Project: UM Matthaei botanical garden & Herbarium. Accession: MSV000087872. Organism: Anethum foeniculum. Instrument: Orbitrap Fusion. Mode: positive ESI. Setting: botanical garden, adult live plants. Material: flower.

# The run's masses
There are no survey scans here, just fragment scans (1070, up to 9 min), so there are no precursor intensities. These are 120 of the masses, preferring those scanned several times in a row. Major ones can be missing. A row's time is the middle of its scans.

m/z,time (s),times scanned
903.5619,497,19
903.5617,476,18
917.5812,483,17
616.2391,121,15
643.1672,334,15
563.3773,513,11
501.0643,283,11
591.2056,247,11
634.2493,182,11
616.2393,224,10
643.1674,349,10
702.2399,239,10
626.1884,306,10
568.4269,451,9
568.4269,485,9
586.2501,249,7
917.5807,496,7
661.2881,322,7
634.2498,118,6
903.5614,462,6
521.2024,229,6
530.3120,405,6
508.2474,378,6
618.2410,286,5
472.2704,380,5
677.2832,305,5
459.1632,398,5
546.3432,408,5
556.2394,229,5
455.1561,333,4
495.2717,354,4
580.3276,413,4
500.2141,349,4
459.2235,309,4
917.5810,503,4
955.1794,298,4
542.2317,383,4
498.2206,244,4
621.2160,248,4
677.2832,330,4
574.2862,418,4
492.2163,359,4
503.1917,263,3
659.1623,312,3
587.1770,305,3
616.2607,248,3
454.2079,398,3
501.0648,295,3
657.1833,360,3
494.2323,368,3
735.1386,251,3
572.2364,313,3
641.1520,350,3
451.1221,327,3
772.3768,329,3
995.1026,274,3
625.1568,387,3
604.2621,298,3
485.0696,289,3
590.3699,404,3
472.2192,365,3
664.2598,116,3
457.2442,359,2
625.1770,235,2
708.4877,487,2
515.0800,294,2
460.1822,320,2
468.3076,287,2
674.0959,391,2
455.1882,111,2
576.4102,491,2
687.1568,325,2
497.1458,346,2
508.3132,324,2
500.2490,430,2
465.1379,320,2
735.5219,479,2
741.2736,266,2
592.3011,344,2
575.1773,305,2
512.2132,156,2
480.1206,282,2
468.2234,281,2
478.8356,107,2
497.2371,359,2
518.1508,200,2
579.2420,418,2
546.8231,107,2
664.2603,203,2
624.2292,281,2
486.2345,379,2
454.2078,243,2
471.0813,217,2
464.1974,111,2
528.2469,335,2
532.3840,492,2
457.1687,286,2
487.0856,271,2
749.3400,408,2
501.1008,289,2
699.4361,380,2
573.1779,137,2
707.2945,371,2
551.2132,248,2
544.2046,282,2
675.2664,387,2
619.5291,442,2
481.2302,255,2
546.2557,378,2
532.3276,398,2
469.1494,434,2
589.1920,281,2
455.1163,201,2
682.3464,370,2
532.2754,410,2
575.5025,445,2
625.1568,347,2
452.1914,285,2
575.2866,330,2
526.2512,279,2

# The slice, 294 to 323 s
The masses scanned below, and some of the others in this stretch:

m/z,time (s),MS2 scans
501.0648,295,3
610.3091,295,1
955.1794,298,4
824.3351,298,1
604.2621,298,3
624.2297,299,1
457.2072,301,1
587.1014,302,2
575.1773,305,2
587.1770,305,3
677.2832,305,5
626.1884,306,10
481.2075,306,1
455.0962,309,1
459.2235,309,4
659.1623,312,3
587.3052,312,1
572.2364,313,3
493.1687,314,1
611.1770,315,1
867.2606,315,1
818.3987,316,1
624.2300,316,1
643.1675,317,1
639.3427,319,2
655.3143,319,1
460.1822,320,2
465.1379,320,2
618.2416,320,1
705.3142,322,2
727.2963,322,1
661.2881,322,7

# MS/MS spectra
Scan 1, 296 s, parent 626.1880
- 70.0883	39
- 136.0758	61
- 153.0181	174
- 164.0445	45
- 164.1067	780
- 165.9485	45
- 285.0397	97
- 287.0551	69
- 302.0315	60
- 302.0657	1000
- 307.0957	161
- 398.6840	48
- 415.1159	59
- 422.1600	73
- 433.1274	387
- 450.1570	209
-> Mass differences fit C6H8O6 to 450.1570. Small ions: 136.0758 C8H10NO+. Ranked ion formulas (unconfirmed): C31H32NO13+, score 0.45. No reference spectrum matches.

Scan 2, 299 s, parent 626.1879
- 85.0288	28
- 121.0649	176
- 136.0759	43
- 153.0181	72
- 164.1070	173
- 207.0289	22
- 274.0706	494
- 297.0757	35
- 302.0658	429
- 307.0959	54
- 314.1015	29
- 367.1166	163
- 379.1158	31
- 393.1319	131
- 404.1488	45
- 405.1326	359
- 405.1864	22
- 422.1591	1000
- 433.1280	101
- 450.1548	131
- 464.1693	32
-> Mass differences fit C6H8O6 to 450.1548. Ranked ion formulas (unconfirmed): C31H32NO13+, score 0.53. Assuming C31H32NO13+: assigned ions: 450.1548 C25H24NO7+, 433.1280 C25H21O7+, 422.1591 C24H24NO6+, 405.1326 C24H21O6+, 404.1488 C24H22NO5+, 393.1319 C23H21O6+, 367.1166 C21H19O6+, 307.0959 C19H15O4+, 302.0658 C15H12NO6+, 274.0706 C14H12NO5+, 164.1070 C10H14NO+, 153.0181 C7H5O4+, 136.0759 C8H10NO+, 121.0649 C8H9O+. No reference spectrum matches.

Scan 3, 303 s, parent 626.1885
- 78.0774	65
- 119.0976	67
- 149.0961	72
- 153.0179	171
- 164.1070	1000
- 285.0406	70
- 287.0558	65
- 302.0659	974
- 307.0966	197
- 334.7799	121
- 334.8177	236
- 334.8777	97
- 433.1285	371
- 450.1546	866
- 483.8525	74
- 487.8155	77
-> Ranked ion formulas (unconfirmed): C31H32NO13+, score 0.24. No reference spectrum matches.

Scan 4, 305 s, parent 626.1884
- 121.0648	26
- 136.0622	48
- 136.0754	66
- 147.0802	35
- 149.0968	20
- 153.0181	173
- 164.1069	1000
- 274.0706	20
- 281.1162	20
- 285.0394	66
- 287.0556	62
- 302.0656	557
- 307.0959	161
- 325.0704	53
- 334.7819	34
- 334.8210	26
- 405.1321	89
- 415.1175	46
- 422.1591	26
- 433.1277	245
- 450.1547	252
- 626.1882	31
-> Mass differences fit C6H8O6 to 450.1547. Ranked ion formulas (unconfirmed): C31H32NO13+, score 0.24. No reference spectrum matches.

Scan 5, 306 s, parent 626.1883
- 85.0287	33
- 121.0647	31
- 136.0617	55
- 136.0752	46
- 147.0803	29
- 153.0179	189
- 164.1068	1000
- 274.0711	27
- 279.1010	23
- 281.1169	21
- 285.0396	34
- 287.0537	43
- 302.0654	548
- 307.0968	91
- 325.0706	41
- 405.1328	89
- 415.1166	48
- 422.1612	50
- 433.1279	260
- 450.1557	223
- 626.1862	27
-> Mass differences fit C6H8O6 to 450.1557. Ranked ion formulas (unconfirmed): C31H32NO13+, score 0.38. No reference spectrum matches.

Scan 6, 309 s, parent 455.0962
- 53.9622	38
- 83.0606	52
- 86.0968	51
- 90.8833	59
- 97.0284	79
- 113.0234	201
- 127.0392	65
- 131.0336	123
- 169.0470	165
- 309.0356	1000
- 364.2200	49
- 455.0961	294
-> Ion formula probably C21H20NaO10+. Confidence 0.73.
Ranked candidates for C21H20O10 [M+Na]+:
CC1OC(Oc2c(-c3ccc(O)c(O)c3)oc3cccc(O)c3c2=O)C(O)C(O)C1O, p=0.19
not listed, p=0.81
Annotated peaks:
97.0284 = C5H5O2+
113.0234 = C5H5O3+
127.0392 = C6H7O3+
131.0336 = C5H7O4+
169.0470 = C6H10NaO4+
309.0356 = C15H10NaO6+
455.0961 = C21H20NaO10+ (precursor)

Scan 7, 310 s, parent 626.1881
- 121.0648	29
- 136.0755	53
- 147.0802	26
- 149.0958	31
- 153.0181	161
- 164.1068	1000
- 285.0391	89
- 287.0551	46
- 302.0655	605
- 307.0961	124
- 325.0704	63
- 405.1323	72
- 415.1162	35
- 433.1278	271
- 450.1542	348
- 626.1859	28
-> Ranked ion formulas (unconfirmed): C31H32NO13+, score 0.40. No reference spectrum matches.

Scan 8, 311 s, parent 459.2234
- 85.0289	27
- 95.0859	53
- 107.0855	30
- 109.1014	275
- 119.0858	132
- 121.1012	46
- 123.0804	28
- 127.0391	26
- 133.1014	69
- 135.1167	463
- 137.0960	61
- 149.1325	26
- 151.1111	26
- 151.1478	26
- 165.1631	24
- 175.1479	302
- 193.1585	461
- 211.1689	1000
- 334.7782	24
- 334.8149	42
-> [M+H]+ of C22H34O10; a weak lead is CC1=CC(=O)CC(C)(C)C1CCC(C)OC1OC(COC(=O)CC(=O)O)C(O)C(O)C1O or something close to it. Confidence 0.70. Likely class: Fatty Acyls.
Annotated peaks:
95.0859 = C7H11+
109.1014 = C8H13+
119.0858 = C9H11+
121.1012 = C9H13+
133.1014 = C10H13+
135.1167 = C10H15+
137.0960 = C9H13O+
175.1479 = C13H19+
193.1585 = C13H21O+
211.1689 = C13H23O2+

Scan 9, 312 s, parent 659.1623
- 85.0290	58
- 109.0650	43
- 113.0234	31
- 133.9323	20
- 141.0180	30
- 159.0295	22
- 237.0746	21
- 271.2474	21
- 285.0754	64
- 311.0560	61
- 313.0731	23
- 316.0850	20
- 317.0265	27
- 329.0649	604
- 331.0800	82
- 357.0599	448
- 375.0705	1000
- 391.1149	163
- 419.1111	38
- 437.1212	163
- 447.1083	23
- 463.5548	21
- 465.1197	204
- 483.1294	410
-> Mass differences fit C6H8O6 to 483.1294. Small ions: 85.0290 C4H5O2+. No confident formula. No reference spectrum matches.

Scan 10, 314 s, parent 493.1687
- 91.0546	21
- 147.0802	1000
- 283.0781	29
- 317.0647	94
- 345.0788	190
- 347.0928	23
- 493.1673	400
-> Ion C22H30NaO11+, likely [M+Na]+ of C22H30O11; structure open. A better scan would help confirm this. Confidence 0.76.
Annotated peaks:
147.0802 = C10H11O+
317.0647 = C14H14NaO7+
345.0788 = C12H18NaO10+
493.1673 = C22H30NaO11+ (precursor)

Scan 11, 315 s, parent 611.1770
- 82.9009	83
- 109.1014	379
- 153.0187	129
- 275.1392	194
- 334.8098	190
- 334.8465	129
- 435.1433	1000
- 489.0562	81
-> Mass differences fit C6H8O6 to 435.1433. Small ions: 109.1014 C8H13+. No confident formula. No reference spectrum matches.

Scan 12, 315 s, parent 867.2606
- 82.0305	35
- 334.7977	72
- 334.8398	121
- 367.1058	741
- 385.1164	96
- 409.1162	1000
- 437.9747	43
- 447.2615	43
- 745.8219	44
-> Ion formula probably C39H47O22+. A better scan would help confirm this.

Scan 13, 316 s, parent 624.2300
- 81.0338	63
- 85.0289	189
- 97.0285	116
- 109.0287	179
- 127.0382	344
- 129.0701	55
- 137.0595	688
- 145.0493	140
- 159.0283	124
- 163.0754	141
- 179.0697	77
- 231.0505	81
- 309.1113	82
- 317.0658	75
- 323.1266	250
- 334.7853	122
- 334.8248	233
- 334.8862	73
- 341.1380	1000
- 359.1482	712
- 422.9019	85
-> Ion C29H38NO14+, likely [M+NH4]+ of C29H34O14; structure open. Confidence 0.97. Likely class: Lignan glycosides.
Annotated peaks:
81.0338 = C5H5O+
85.0289 = C4H5O2+
97.0285 = C5H5O2+
109.0287 = C6H5O2+
127.0382 = C6H7O3+
129.0701 = C10H9+
137.0595 = C8H9O2+
145.0493 = C6H9O4+
159.0283 = C6H7O5+
163.0754 = C10H11O2+
179.0697 = C10H11O3+
231.0505 = C9H11O7+
309.1113 = C19H17O4+
317.0658 = C16H13O7+
323.1266 = C20H19O4+
341.1380 = C20H21O5+
359.1482 = C20H23O6+

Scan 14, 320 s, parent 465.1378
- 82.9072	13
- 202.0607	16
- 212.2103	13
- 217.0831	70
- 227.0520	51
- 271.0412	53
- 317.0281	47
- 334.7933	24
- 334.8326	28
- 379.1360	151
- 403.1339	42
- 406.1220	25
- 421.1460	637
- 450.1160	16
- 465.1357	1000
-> Ion C20H26NaO11+, likely [M+Na]+ of C20H26O11; structure open. Confidence 0.94.
Ranked candidates for C20H26O11 [M+Na]+:
CC=Cc1cc(OC)c(OC2OC(COC(=O)CC(=O)O)C(O)C(O)C2O)c(OC)c1 (in silico), p=0.18
not listed, p=0.82
Annotated peaks:
217.0831 = C11H14NaO3+
227.0520 = C8H12NaO6+
317.0281 = C13H10NaO8+
379.1360 = C17H24NaO8+ loss of C3H2O3
421.1460 = C19H26NaO9+ loss of CO2
465.1357 = C20H26NaO11+ (precursor)

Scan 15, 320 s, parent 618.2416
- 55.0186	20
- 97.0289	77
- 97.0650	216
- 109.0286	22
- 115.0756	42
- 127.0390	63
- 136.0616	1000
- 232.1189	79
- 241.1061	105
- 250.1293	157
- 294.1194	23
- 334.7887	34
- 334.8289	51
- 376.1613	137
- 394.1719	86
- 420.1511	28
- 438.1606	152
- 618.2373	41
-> Small ions: 127.0390 C6H7O3+, 97.0650 C6H9O+, 97.0289 C5H5O2+. No confident formula. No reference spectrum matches.

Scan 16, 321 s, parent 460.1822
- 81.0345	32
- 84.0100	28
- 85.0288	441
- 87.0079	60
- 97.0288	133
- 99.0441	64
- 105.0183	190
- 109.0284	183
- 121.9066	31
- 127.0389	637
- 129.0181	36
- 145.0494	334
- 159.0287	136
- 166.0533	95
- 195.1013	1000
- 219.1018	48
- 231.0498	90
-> Elutes with scan 14, and together they fit one molecule, C20H26O11, as [M+Na]+ there and [M+NH4]+ here. The ion is then C20H30NO11+.
Ranked candidates for C20H26O11 [M+NH4]+:
C=CCc1cc(OC)c(OC2OC(COC(=O)CC(=O)O)C(O)C(O)C2O)c(OC)c1 (in silico), p=0.11
not listed, p=0.89
Annotated peaks:
85.0288 = C4H5O2+
87.0079 = C3H3O3+
97.0288 = C5H5O2+
99.0441 = C5H7O2+
105.0183 = C3H5O4+
109.0284 = C6H5O2+
127.0389 = C6H7O3+
145.0494 = C6H9O4+
159.0287 = C6H7O5+
195.1013 = C11H15O3+
219.1018 = C13H15O3+
231.0498 = C9H11O7+

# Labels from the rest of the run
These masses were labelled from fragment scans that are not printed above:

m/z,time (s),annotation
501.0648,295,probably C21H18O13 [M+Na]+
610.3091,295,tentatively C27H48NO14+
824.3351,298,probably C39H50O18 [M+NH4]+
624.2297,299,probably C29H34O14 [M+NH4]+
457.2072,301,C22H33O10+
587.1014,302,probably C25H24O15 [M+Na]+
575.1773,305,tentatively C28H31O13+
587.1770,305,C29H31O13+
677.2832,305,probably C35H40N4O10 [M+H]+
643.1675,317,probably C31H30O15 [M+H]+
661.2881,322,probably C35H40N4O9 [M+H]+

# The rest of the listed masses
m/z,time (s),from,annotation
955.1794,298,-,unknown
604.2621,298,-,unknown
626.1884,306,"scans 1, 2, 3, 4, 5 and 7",unknown
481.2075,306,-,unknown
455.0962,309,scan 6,tentatively C21H20NaO10+
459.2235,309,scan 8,"tentatively CC1=CC(=O)CC(C)(C)C1CCC(C)OC1OC(COC(=O)CC(=O)O)C(O)C(O)C1O or an isomer, C22H34O10 [M+H]+"
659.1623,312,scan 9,unknown
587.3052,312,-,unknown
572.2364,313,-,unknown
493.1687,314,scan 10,probably C22H30O11 [M+Na]+
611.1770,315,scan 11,unknown
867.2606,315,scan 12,tentatively C39H47O22+
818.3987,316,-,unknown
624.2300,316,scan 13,probably C29H34O14 [M+NH4]+
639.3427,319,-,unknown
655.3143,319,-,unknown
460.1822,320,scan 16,probably C20H26O11 [M+NH4]+
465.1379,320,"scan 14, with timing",probably [M+Na]+ of the molecule that gives 460.1822 (C20H26O11)
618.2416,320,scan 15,unknown
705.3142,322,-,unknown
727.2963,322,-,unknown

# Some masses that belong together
- At 320 s, 2 masses probably come from one molecule, C20H26O11: 460.1822 [M+NH4]+ and 465.1379 [M+Na]+.